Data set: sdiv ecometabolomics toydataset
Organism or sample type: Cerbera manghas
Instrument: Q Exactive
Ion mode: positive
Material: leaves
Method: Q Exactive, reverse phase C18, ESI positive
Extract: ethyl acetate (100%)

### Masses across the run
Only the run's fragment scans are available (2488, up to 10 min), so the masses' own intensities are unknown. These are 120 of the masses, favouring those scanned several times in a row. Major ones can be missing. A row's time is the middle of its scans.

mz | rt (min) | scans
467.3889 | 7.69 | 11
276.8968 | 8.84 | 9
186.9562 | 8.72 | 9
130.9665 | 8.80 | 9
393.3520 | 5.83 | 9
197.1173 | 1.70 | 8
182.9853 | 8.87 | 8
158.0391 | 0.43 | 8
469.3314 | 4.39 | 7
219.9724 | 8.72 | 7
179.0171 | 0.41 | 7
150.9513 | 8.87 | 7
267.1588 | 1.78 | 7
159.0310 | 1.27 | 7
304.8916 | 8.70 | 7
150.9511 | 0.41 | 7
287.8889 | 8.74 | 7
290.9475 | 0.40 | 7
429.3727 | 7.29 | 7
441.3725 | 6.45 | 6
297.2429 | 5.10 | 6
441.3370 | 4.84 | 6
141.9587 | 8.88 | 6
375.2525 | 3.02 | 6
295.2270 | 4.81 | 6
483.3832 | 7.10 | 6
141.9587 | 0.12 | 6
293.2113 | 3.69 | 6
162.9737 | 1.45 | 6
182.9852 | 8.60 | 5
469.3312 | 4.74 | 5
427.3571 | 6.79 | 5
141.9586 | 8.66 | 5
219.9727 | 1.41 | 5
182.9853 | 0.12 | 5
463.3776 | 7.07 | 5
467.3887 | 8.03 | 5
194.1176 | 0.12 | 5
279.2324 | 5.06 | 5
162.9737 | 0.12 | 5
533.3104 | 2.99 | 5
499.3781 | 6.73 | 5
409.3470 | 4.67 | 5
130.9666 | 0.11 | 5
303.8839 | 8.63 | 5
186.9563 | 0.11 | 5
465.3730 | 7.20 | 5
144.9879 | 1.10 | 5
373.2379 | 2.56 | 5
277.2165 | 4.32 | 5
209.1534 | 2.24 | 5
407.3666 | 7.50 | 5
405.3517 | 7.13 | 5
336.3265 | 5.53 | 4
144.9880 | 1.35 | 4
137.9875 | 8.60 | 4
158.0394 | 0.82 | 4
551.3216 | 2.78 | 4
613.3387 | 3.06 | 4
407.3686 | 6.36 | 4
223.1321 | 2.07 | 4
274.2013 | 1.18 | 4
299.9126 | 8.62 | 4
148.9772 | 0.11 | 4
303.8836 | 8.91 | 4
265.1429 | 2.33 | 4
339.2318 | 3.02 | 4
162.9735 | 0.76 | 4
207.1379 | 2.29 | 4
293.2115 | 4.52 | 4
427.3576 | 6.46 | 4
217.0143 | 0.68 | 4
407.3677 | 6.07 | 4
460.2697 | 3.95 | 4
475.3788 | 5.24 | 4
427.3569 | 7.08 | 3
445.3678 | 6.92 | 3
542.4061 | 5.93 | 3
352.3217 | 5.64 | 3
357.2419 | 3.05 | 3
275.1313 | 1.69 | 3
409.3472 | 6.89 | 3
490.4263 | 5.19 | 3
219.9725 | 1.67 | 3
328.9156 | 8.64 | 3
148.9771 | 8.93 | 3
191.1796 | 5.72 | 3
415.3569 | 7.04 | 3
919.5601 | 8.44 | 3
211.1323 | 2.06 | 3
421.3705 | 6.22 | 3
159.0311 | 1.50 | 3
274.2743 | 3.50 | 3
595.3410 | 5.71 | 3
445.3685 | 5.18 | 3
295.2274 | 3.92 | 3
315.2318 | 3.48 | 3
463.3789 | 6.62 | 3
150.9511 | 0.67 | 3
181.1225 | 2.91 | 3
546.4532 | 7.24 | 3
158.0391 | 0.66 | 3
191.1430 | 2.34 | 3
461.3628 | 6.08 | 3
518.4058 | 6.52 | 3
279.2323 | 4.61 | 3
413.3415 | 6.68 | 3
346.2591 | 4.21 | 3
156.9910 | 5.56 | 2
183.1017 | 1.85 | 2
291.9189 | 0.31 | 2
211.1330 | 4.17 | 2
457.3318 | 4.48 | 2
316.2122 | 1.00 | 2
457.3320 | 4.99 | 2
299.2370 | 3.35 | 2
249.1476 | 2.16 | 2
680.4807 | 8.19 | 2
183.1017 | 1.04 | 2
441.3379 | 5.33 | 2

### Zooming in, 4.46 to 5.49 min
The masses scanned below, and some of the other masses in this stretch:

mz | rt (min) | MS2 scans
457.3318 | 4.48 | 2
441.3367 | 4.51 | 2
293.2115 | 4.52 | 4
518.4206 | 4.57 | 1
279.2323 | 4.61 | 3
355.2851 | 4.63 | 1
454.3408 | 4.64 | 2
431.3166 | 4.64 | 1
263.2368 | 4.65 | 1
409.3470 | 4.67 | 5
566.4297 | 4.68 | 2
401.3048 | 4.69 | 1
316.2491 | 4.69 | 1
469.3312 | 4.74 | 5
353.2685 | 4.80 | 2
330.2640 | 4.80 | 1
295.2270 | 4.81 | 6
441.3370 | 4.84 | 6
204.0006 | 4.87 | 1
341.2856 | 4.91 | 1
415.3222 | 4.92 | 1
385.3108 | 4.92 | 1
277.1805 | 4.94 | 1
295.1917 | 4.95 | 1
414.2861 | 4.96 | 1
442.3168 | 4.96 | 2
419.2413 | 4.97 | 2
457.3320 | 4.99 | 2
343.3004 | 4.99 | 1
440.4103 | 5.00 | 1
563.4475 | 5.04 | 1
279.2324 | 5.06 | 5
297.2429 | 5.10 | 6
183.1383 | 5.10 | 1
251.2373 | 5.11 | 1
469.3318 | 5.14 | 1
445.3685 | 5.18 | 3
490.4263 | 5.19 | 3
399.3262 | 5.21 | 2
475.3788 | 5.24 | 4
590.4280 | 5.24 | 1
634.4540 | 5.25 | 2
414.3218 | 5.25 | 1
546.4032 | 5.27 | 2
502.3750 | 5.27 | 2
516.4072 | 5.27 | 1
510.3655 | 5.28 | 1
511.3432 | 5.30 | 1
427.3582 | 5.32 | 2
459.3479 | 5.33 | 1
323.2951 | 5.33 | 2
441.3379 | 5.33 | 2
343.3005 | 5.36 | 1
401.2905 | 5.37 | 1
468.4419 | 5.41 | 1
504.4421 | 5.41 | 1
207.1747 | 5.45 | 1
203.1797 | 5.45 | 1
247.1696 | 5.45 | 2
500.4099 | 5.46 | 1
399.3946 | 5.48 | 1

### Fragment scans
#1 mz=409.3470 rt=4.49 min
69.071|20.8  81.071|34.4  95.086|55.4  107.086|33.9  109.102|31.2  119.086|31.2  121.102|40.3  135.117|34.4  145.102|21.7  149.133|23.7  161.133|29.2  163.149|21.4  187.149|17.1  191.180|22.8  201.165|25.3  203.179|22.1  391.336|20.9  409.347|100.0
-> The ion is C29H45O+.
Annotated peaks: m/z 409.347 C29H45O+ precursor; m/z 391.336 C29H43+ (H2O lost); m/z 203.179 C15H23+; m/z 201.165 C15H21+; m/z 191.180 C14H23+; m/z 187.149 C14H19+; m/z 163.149 C12H19+; m/z 161.133 C12H17+; m/z 149.133 C11H17+; m/z 119.086 C9H11+; m/z 109.102 C8H13+; m/z 107.086 C8H11+; m/z 95.086 C7H11+; m/z 81.071 C6H9+; m/z 69.071 C5H9+

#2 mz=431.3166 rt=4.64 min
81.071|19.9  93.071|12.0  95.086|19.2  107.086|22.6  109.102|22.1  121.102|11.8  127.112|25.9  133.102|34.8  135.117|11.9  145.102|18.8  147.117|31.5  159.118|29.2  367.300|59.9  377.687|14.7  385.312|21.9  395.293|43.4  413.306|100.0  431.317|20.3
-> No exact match. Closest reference: Deoxycholic acid, CC(CCC(=O)O)C1CCC2C3CCC4CC(O)CCC4(C)C3CC(O)C12C ([M+H-H2O]+ 375.2894), shifted by +56.0262 (+C3H4O). Ion formula C27H43O4+. The link is tentative.
Annotated peaks: m/z 431.317 C27H43O4+ precursor; m/z 413.306 C27H41O3+ (H2O lost); m/z 395.293 C27H39O2+ (2 H2O lost); m/z 367.300 C26H39O+ (CH2O2 + H2O lost); m/z 159.118 C12H15+; m/z 109.102 C8H13+; m/z 107.086 C8H11+; m/z 95.086 C7H11+; m/z 93.071 C7H9+; m/z 81.071 C6H9+

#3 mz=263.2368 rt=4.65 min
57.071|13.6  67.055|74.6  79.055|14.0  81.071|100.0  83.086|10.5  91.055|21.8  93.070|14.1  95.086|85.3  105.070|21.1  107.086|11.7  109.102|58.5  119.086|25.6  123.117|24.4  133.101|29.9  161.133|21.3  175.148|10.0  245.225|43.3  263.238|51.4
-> The ion is C18H31O+. Likely class: Fatty Acyls.
Annotated peaks: m/z 263.238 C18H31O+ precursor; m/z 175.148 C13H19+ (C5H12O lost); m/z 161.133 C12H17+ (C6H14O lost); m/z 123.117 C9H15+ (C9H16O lost); m/z 119.086 C9H11+ (C9H20O lost); m/z 109.102 C8H13+ (C10H18O lost); m/z 107.086 C8H11+ (C10H20O lost); m/z 105.070 C8H9+ (C10H22O lost); m/z 95.086 C7H11+ (C11H20O lost); m/z 93.070 C7H9+ (C11H22O lost); m/z 91.055 C7H7+ (C11H24O lost); m/z 83.086 C6H11+ (C12H20O lost); m/z 81.071 C6H9+ (C12H22O lost); m/z 79.055 C6H7+ (C12H24O lost); m/z 67.055 C5H7+ (C13H24O lost); m/z 57.071 C4H9+

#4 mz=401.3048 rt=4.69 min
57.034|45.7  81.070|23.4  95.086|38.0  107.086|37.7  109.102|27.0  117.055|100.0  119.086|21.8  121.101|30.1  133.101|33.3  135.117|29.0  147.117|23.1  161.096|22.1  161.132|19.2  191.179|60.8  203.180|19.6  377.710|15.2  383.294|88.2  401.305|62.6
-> The ion is C26H41O3+.
Annotated peaks: m/z 401.305 C26H41O3+ precursor; m/z 383.294 C26H39O2+ (H2O lost); m/z 203.180 C15H23+ (C11H18O3 lost); m/z 191.179 C14H23+; m/z 161.132 C12H17+; m/z 161.096 C11H13O+; m/z 119.086 C9H11+; m/z 117.055 C5H9O3+; m/z 109.102 C8H13+; m/z 107.086 C8H11+; m/z 95.086 C7H11+; m/z 81.070 C6H9+; m/z 57.034 C3H5O+

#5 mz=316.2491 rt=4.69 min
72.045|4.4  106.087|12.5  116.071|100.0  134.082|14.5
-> The ion is C17H34NO4+. Likely class: Fatty Acyls.
Annotated peaks: m/z 134.082 C5H12NO3+ (C12H22O lost); m/z 116.071 C5H10NO2+; m/z 106.087 C4H12NO2+; m/z 72.045 C3H6NO+

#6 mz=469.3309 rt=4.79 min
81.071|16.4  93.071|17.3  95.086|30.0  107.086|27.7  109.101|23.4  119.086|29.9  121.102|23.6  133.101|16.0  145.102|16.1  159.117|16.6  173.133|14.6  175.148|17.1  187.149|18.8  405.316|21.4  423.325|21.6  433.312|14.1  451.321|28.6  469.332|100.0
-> C30H45O4+; most likely C30H44O4 as [M+H]+. No structure assigned. Likely class: Prenol lipids.
Annotated peaks: m/z 469.332 C30H45O4+ precursor; m/z 451.321 C30H43O3+ (H2O lost); m/z 433.312 C30H41O2+ (2 H2O lost); m/z 423.325 C29H43O2+ (CH2O2 lost); m/z 405.316 C29H41O+ (CH2O2 + H2O lost); m/z 187.149 C14H19+; m/z 175.148 C13H19+; m/z 173.133 C13H17+; m/z 159.117 C12H15+; m/z 119.086 C9H11+; m/z 109.101 C8H13+; m/z 107.086 C8H11+; m/z 95.086 C7H11+; m/z 93.071 C7H9+; m/z 81.071 C6H9+
Possible structures for C30H44O4 [M+H]+ (probability): CC1(C(=O)O)CCC2(C)CCC3(C)C(=C2C1)CC(=O)C1C2(C)CCC(=O)C(C)(C)C2CCC13C (8%); CC1(C)CCC23CCC4(C)C(CCC5C6(C)CC(=O)C(=O)C(C)(C)C6CCC54C)C2C1OC3=O (3%); none of these (89%)

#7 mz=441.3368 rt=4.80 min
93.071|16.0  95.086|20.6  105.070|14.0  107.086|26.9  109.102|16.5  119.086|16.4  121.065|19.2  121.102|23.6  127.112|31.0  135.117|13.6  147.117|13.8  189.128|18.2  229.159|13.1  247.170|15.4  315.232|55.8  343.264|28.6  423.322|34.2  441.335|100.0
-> The ion is C29H45O3+.
Annotated peaks: m/z 441.335 C29H45O3+ precursor; m/z 343.264 C23H35O2+ (C6H10O lost); m/z 315.232 C21H31O2+ (C8H14O lost); m/z 247.170 C16H23O2+ (C13H22O lost); m/z 229.159 C16H21O+; m/z 189.128 C13H17O+; m/z 127.112 C8H15O+; m/z 121.065 C8H9O+; m/z 119.086 C9H11+; m/z 109.102 C8H13+; m/z 107.086 C8H11+; m/z 105.070 C8H9+; m/z 95.086 C7H11+; m/z 93.071 C7H9+

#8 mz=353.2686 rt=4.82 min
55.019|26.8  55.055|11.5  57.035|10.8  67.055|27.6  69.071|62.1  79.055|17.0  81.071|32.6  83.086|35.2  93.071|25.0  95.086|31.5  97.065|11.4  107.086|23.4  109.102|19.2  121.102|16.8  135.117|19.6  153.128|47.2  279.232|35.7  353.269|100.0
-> A weak lead: MG 18:2;O, C21H38O5, [M+H-H2O]+.
Annotated peaks: m/z 353.269 C21H37O4+ precursor; m/z 279.232 C18H31O2+ (C3H6O2 lost); m/z 153.128 C10H17O+; m/z 109.102 C8H13+; m/z 107.086 C8H11+; m/z 97.065 C6H9O+; m/z 95.086 C7H11+; m/z 93.071 C7H9+; m/z 83.086 C6H11+; m/z 81.071 C6H9+; m/z 79.055 C6H7+; m/z 69.071 C5H9+; m/z 67.055 C5H7+; m/z 57.035 C3H5O+; m/z 55.055 C4H7+; m/z 55.019 C3H3O+

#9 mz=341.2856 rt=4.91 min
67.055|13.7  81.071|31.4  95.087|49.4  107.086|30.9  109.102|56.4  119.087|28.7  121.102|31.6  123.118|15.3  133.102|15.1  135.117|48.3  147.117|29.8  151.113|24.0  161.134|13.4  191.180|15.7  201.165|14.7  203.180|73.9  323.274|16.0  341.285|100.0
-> The ion is C24H37O+.
Annotated peaks: m/z 341.285 C24H37O+ precursor; m/z 323.274 C24H35+ (H2O lost); m/z 203.180 C15H23+ (C9H14O lost); m/z 201.165 C15H21+ (C9H16O lost); m/z 191.180 C14H23+ (C10H14O lost); m/z 161.134 C12H17+ (C12H20O lost); m/z 151.113 C10H15O+ (C14H22 lost); m/z 123.118 C9H15+; m/z 119.087 C9H11+; m/z 109.102 C8H13+; m/z 107.086 C8H11+; m/z 95.087 C7H11+; m/z 81.071 C6H9+; m/z 67.055 C5H7+

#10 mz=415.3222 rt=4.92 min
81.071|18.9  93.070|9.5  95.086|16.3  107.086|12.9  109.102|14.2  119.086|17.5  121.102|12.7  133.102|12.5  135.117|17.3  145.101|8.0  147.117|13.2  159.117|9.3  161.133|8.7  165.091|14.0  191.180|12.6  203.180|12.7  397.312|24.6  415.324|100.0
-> The ion is C27H43O3+.
Annotated peaks: m/z 415.324 C27H43O3+ precursor; m/z 397.312 C27H41O2+ (H2O lost); m/z 203.180 C15H23+; m/z 191.180 C14H23+; m/z 165.091 C10H13O2+; m/z 161.133 C12H17+; m/z 159.117 C12H15+; m/z 119.086 C9H11+; m/z 109.102 C8H13+; m/z 107.086 C8H11+; m/z 95.086 C7H11+; m/z 93.070 C7H9+; m/z 81.071 C6H9+

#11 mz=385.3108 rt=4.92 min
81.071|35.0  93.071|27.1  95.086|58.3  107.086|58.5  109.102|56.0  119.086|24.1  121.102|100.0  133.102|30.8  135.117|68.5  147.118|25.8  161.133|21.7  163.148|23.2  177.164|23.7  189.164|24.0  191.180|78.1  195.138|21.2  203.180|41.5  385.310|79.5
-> The ion is C26H41O2+. Likely class: Steroids and steroid derivatives.
Annotated peaks: m/z 385.310 C26H41O2+ precursor; m/z 203.180 C15H23+ (C11H18O2 lost); m/z 195.138 C12H19O2+ (C14H22 lost); m/z 191.180 C14H23+ (C12H18O2 lost); m/z 189.164 C14H21+ (C12H20O2 lost); m/z 177.164 C13H21+; m/z 163.148 C12H19+; m/z 161.133 C12H17+; m/z 119.086 C9H11+; m/z 109.102 C8H13+; m/z 107.086 C8H11+; m/z 95.086 C7H11+; m/z 93.071 C7H9+; m/z 81.071 C6H9+

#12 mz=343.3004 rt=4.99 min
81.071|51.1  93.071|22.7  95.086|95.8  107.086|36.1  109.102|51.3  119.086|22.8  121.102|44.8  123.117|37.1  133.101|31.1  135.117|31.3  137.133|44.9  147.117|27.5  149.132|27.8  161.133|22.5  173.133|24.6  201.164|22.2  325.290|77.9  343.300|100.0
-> The ion is C24H39O+. Likely class: Steroids and steroid derivatives.
Annotated peaks: m/z 343.300 C24H39O+ precursor; m/z 325.290 C24H37+ (H2O lost); m/z 201.164 C15H21+ (C9H18O lost); m/z 173.133 C13H17+ (C11H22O lost); m/z 161.133 C12H17+ (C12H22O lost); m/z 149.132 C11H17+ (C13H22O lost); m/z 137.133 C10H17+; m/z 123.117 C9H15+; m/z 119.086 C9H11+; m/z 109.102 C8H13+; m/z 107.086 C8H11+; m/z 95.086 C7H11+; m/z 93.071 C7H9+; m/z 81.071 C6H9+

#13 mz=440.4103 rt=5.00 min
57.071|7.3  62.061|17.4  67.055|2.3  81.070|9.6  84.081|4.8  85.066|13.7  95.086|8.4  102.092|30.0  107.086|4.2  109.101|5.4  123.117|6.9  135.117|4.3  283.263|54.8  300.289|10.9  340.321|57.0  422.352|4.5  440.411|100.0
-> C27H54NO3+; most likely C27H53NO3 as [M+H]+. No structure assigned. Likely class: Fatty Acyls.
Annotated peaks: m/z 440.411 C27H54NO3+ precursor; m/z 340.321 C21H42NO2+ (C6H12O lost); m/z 300.289 C18H38NO2+ (C9H16O lost); m/z 283.263 C18H35O2+ (C9H19NO lost); m/z 123.117 C9H15+; m/z 109.101 C8H13+; m/z 107.086 C8H11+; m/z 102.092 C5H12NO+; m/z 95.086 C7H11+; m/z 85.066 C5H9O+; m/z 84.081 C5H10N+; m/z 81.070 C6H9+; m/z 67.055 C5H7+; m/z 62.061 C2H8NO+; m/z 57.071 C4H9+
Possible structures for C27H53NO3 [M+H]+ (probability): CCCCCCCCCCCCCCCC(=O)OCCN1C(C)(C)CC(O)CC1(C)C (in silico) (20%); none of these (80%)

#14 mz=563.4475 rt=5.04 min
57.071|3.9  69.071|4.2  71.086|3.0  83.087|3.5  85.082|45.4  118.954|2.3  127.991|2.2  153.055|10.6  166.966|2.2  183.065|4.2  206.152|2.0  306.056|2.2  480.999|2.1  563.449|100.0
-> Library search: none. No confident formula. Low-mass fragments fit 83.087 C6H11+, 71.086 C5H11+, 69.071 C5H9+, 57.071 C4H9+.

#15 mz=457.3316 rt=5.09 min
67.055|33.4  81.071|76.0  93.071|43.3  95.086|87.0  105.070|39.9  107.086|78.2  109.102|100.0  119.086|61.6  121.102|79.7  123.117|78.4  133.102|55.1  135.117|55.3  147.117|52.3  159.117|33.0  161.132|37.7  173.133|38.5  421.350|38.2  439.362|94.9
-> The ion is C29H45O4+. A better scan would help confirm this.
Annotated peaks: m/z 173.133 C13H17+; m/z 161.132 C12H17+; m/z 159.117 C12H15+; m/z 123.117 C9H15+; m/z 119.086 C9H11+; m/z 109.102 C8H13+; m/z 107.086 C8H11+; m/z 105.070 C8H9+; m/z 95.086 C7H11+; m/z 93.071 C7H9+; m/z 81.071 C6H9+; m/z 67.055 C5H7+

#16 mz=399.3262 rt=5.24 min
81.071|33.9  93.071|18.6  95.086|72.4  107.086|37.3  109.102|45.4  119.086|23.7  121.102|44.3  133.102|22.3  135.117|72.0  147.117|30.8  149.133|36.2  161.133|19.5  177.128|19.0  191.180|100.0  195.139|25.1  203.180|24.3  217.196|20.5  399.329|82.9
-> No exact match. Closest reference: Obeticholic acid, CCC1C(O)C2C3CCC(C(C)CCC(=O)O)C3(C)CCC2C2(C)CCC(O)CC12 ([M+H-2H2O]+ 385.3101), shifted by +14.0157 (+CH2). That gives C27H43O2+. Likely change: one more CH2 (methylated form or homolog).
Annotated peaks: m/z 399.329 C27H43O2+ precursor; m/z 217.196 C16H25+ (C11H18O2 lost); m/z 203.180 C15H23+ (C12H20O2 lost); m/z 195.139 C12H19O2+; m/z 191.180 C14H23+; m/z 177.128 C12H17O+; m/z 161.133 C12H17+; m/z 149.133 C11H17+; m/z 119.086 C9H11+; m/z 109.102 C8H13+; m/z 107.086 C8H11+; m/z 95.086 C7H11+; m/z 93.071 C7H9+; m/z 81.071 C6H9+

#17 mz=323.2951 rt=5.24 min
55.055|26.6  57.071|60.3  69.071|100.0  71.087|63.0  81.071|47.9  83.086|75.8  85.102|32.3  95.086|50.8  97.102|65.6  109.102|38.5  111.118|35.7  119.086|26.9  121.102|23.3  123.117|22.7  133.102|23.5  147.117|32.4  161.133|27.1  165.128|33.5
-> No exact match. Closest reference: FA 18:2 ([M+H]+ 281.2475), shifted by +42.0470 (+C3H6). Formula C21H38O2, [M+H]+. Probably C3H6 more (longer chain); the site is not known. The formula is firmer than the structure.
Annotated peaks: m/z 165.128 C11H17O+ (C10H22O lost); m/z 161.133 C12H17+; m/z 123.117 C9H15+; m/z 119.086 C9H11+; m/z 111.118 C8H15+; m/z 109.102 C8H13+; m/z 97.102 C7H13+; m/z 95.086 C7H11+; m/z 85.102 C6H13+; m/z 83.086 C6H11+; m/z 81.071 C6H9+; m/z 71.087 C5H11+; m/z 69.071 C5H9+; m/z 57.071 C4H9+

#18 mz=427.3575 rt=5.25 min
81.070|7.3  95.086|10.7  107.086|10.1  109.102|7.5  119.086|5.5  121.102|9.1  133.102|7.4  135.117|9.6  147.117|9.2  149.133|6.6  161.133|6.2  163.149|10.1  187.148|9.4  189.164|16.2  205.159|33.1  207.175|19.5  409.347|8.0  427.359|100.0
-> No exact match. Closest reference: Protopanaxadiol, CC(C)=CCCC(C)(O)C1CCC2(C)C1C(O)CC1C3(C)CCC(O)C(C)(C)C3CCC12C ([M+H-H2O]+ 443.3884), shifted by -16.0313 (-CH4). Ion formula C29H47O2+. The formula is firmer than the structure.
Annotated peaks: m/z 427.359 C29H47O2+ precursor; m/z 409.347 C29H45O+ (H2O lost); m/z 207.175 C14H23O+; m/z 205.159 C14H21O+; m/z 189.164 C14H21+; m/z 187.148 C14H19+; m/z 163.149 C12H19+; m/z 161.133 C12H17+; m/z 149.133 C11H17+; m/z 119.086 C9H11+; m/z 109.102 C8H13+; m/z 107.086 C8H11+; m/z 95.086 C7H11+; m/z 81.070 C6H9+

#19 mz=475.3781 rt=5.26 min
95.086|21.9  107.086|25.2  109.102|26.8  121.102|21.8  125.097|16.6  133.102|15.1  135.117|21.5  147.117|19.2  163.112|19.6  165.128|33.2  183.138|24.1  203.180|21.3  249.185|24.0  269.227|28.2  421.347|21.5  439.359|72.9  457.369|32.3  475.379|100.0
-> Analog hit: Panaxadiol | CC1(C)CCCC(C)(C2CCC3(C)C2C(O)CC2C4(C)CCC(O)C(C)(C)C4CCC23C)O1 | [M+H]+ | delta +13.9793 | +O -H2. That gives C30H50O4 ([M+H]+). The link is tentative.
Annotated peaks: m/z 475.379 C30H51O4+ precursor; m/z 457.369 C30H49O3+ (H2O lost); m/z 439.359 C30H47O2+ (2 H2O lost); m/z 421.347 C30H45O+ (3 H2O lost); m/z 249.185 C16H25O2+; m/z 203.180 C15H23+; m/z 163.112 C11H15O+; m/z 109.102 C8H13+; m/z 107.086 C8H11+; m/z 95.086 C7H11+

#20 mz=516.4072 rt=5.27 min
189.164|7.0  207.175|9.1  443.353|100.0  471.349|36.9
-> The ion is C32H54NO4+.
Annotated peaks: m/z 471.349 C30H47O4+ (C2H7N lost); m/z 443.353 C29H47O3+ (C3H7NO lost); m/z 207.175 C14H23O+; m/z 189.164 C14H21+

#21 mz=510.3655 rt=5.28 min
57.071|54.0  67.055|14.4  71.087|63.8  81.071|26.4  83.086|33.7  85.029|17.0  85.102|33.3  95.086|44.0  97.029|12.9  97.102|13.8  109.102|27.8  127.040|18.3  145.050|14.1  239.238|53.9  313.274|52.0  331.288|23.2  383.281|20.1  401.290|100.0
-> The ion is C25H52NO9+.
Annotated peaks: m/z 401.290 C22H41O6+; m/z 383.281 C22H39O5+; m/z 331.288 C22H37NO+•; m/z 313.274 C19H37O3+ (C6H15NO6 lost); m/z 239.238 C16H31O+; m/z 145.050 C6H9O4+; m/z 127.040 C6H7O3+; m/z 109.102 C8H13+; m/z 97.102 C7H13+; m/z 97.029 C5H5O2+; m/z 95.086 C7H11+; m/z 85.102 C6H13+; m/z 85.029 C4H5O2+; m/z 83.086 C6H11+; m/z 81.071 C6H9+; m/z 71.087 C5H11+; m/z 67.055 C5H7+; m/z 57.071 C4H9+

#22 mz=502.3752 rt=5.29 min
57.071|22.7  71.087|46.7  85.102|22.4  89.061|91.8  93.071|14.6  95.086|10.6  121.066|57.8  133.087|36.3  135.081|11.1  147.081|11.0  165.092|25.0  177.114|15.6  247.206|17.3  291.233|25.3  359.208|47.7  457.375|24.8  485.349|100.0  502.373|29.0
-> The ion is C27H52NO7+. Likely class: Benzene and substituted derivatives.
Annotated peaks: m/z 502.373 C27H52NO7+ precursor; m/z 485.349 C27H49O7+ (NH3 lost); m/z 359.208 C18H31O7+ (C9H21N lost); m/z 247.206 C17H27O+; m/z 165.092 C10H13O2+; m/z 147.081 C10H11O+; m/z 135.081 C9H11O+; m/z 121.066 C8H9O+; m/z 95.086 C7H11+; m/z 93.071 C7H9+; m/z 85.102 C6H13+; m/z 71.087 C5H11+; m/z 57.071 C4H9+

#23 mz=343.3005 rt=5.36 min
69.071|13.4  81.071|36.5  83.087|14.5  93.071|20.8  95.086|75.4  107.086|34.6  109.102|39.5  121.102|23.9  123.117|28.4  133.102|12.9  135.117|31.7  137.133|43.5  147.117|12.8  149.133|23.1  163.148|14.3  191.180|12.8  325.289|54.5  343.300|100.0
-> The ion is C24H39O+. Likely class: Steroids and steroid derivatives.
Annotated peaks: m/z 343.300 C24H39O+ precursor; m/z 325.289 C24H37+ (H2O lost); m/z 191.180 C14H23+ (C10H16O lost); m/z 163.148 C12H19+ (C12H20O lost); m/z 149.133 C11H17+ (C13H22O lost); m/z 137.133 C10H17+; m/z 123.117 C9H15+; m/z 109.102 C8H13+; m/z 107.086 C8H11+; m/z 95.086 C7H11+; m/z 93.071 C7H9+; m/z 83.087 C6H11+; m/z 81.071 C6H9+; m/z 69.071 C5H9+

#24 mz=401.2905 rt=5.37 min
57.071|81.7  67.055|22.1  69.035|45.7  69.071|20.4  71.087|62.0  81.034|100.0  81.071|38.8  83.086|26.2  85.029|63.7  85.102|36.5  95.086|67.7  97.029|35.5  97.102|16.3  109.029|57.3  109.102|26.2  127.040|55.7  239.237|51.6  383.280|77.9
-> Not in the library, but it fragments like Ascorbyl palmitate (CCCCCCCCCCCCCCCC(=O)OCC(O)C1OC(=O)C(O)=C1O) offset by -13.9793 = +H2 -O. Likely C22H40O6, observed as [M+H]+. Likely change: a carbonyl reduced to CH2. Treat the relationship as a lead only.
Annotated peaks: m/z 239.237 C16H31O+ (C6H10O5 lost); m/z 127.040 C6H7O3+; m/z 109.102 C8H13+; m/z 97.102 C7H13+; m/z 97.029 C5H5O2+; m/z 95.086 C7H11+; m/z 85.102 C6H13+; m/z 85.029 C4H5O2+; m/z 83.086 C6H11+; m/z 81.071 C6H9+; m/z 81.034 C5H5O+; m/z 71.087 C5H11+; m/z 69.071 C5H9+; m/z 69.035 C4H5O+; m/z 67.055 C5H7+; m/z 57.071 C4H9+

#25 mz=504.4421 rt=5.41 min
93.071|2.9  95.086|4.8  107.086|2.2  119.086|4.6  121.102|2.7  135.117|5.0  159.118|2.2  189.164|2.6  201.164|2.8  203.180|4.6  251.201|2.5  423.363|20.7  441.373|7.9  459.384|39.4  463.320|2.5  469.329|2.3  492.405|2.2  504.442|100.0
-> The ion is C32H58NO3+.
Annotated peaks: m/z 504.442 C32H58NO3+ precursor; m/z 459.384 C30H51O3+ (C2H7N lost); m/z 441.373 C30H49O2+; m/z 423.363 C30H47O+; m/z 251.201 C16H27O2+; m/z 203.180 C15H23+; m/z 201.164 C15H21+; m/z 189.164 C14H21+; m/z 159.118 C12H15+; m/z 119.086 C9H11+; m/z 107.086 C8H11+; m/z 95.086 C7H11+; m/z 93.071 C7H9+

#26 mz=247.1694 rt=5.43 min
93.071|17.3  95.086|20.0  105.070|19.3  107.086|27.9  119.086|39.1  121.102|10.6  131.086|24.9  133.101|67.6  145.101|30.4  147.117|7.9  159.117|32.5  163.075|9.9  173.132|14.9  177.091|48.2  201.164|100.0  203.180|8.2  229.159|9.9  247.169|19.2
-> The ion is C16H23O2+.
Annotated peaks: m/z 247.169 C16H23O2+ precursor; m/z 229.159 C16H21O+ (H2O lost); m/z 203.180 C15H23+ (CO2 lost); m/z 201.164 C15H21+ (CH2O2 lost); m/z 177.091 C11H13O2+ (C5H10 lost); m/z 173.132 C13H17+ (C3H6O2 lost); m/z 163.075 C10H11O2+ (C6H12 lost); m/z 159.117 C12H15+ (C4H8O2 lost); m/z 131.086 C10H11+ (C6H12O2 lost); m/z 119.086 C9H11+ (C7H12O2 lost); m/z 107.086 C8H11+ (C8H12O2 lost); m/z 105.070 C8H9+ (C8H14O2 lost); m/z 95.086 C7H11+ (C9H12O2 lost); m/z 93.071 C7H9+ (C9H14O2 lost)

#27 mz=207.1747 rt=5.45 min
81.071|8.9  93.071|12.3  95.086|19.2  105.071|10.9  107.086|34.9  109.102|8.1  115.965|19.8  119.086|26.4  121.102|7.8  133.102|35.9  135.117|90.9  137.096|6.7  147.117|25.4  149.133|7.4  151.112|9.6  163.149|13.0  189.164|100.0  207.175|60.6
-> The ion is C14H23O+.
Annotated peaks: m/z 207.175 C14H23O+ precursor; m/z 189.164 C14H21+ (H2O lost); m/z 163.149 C12H19+ (C2H4O lost); m/z 151.112 C10H15O+ (C4H8 lost); m/z 149.133 C11H17+ (C3H6O lost); m/z 137.096 C9H13O+ (C5H10 lost); m/z 119.086 C9H11+ (C5H12O lost); m/z 109.102 C8H13+ (C6H10O lost); m/z 107.086 C8H11+ (C6H12O lost); m/z 105.071 C8H9+ (C6H14O lost); m/z 95.086 C7H11+ (C7H12O lost); m/z 93.071 C7H9+ (C7H14O lost); m/z 81.071 C6H9+ (C8H14O lost)

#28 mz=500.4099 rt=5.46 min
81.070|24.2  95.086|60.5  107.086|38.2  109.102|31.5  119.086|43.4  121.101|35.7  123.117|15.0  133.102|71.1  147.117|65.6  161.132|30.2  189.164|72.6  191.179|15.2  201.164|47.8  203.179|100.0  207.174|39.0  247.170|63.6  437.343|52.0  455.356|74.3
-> The ion is C32H54NO3+.
Annotated peaks: m/z 455.356 C30H47O3+ (C2H7N lost); m/z 437.343 C30H45O2+; m/z 247.170 C16H23O2+; m/z 207.174 C14H23O+; m/z 203.179 C15H23+; m/z 201.164 C15H21+; m/z 191.179 C14H23+; m/z 189.164 C14H21+; m/z 161.132 C12H17+; m/z 123.117 C9H15+; m/z 119.086 C9H11+; m/z 109.102 C8H13+; m/z 107.086 C8H11+; m/z 95.086 C7H11+; m/z 81.070 C6H9+

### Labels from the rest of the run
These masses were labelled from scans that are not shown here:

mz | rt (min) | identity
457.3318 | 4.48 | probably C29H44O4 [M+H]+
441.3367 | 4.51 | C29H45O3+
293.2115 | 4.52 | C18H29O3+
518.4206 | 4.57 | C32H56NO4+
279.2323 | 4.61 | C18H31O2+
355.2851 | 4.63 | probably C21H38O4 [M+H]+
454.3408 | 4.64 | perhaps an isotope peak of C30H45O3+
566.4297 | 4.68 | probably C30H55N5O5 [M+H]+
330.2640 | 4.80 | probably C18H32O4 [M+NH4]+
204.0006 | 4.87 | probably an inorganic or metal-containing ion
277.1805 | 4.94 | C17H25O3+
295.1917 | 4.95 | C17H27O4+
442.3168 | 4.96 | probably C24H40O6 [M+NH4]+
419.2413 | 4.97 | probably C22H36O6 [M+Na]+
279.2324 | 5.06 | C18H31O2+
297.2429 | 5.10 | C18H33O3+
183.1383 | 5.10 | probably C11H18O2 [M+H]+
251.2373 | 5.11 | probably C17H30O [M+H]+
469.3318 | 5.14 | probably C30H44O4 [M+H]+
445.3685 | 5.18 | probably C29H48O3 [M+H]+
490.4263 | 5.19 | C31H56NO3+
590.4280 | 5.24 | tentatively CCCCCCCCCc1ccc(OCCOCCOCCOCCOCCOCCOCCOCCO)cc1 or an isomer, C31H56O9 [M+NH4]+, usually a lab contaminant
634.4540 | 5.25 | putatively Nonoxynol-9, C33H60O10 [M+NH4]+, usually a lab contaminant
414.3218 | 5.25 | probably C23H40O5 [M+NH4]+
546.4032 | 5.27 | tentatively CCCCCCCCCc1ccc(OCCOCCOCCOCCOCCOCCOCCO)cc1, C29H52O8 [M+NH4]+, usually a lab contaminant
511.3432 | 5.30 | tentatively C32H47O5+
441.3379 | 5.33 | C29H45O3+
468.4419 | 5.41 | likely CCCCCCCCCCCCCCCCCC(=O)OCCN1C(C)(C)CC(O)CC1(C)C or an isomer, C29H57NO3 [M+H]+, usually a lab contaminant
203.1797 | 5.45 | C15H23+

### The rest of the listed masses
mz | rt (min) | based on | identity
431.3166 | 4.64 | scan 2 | C27H43O4+
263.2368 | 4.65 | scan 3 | C18H31O+
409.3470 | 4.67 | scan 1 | C29H45O+
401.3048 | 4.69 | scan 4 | C26H41O3+
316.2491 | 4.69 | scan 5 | C17H34NO4+
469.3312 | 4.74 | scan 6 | probably C30H44O4 [M+H]+
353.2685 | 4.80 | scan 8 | tentatively MG 18:2;O, C21H38O5 [M+H-H2O]+
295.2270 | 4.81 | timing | probably [M+H-H2O]+ of the molecule that gives 330.2640 (C18H32O4)
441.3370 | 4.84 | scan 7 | C29H45O3+
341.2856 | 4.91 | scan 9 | C24H37O+
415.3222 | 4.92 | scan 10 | C27H43O3+
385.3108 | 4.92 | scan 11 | C26H41O2+
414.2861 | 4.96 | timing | probably [M+NH4]+ of the molecule that gives 419.2413 (C22H36O6)
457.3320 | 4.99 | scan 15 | probably C29H45O4+
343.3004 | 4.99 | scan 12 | C24H39O+
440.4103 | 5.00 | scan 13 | probably C27H53NO3 [M+H]+
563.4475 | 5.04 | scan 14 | unknown
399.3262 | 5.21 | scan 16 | C27H43O2+
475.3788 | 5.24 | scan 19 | probably C30H50O4 [M+H]+
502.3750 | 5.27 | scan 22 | C27H52NO7+
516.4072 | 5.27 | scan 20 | C32H54NO4+
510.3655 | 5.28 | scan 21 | C25H52NO9+
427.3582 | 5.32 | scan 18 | C29H47O2+
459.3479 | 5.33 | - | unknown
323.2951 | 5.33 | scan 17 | probably C21H38O2 [M+H]+
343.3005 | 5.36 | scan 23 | C24H39O+
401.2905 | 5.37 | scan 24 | probably C22H40O6 [M+H]+
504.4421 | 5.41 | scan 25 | C32H58NO3+
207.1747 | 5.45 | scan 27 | C14H23O+
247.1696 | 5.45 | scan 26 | C16H23O2+
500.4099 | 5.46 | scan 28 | C32H54NO3+
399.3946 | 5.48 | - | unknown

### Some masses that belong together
- At 4.80 min, 2 masses probably come from one molecule, C18H32O4: 330.2640 [M+NH4]+ and 295.2270 [M+H-H2O]+.
- At 4.97 min, 2 masses probably come from one molecule, C22H36O6: 419.2413 [M+Na]+ and 414.2861 [M+NH4]+.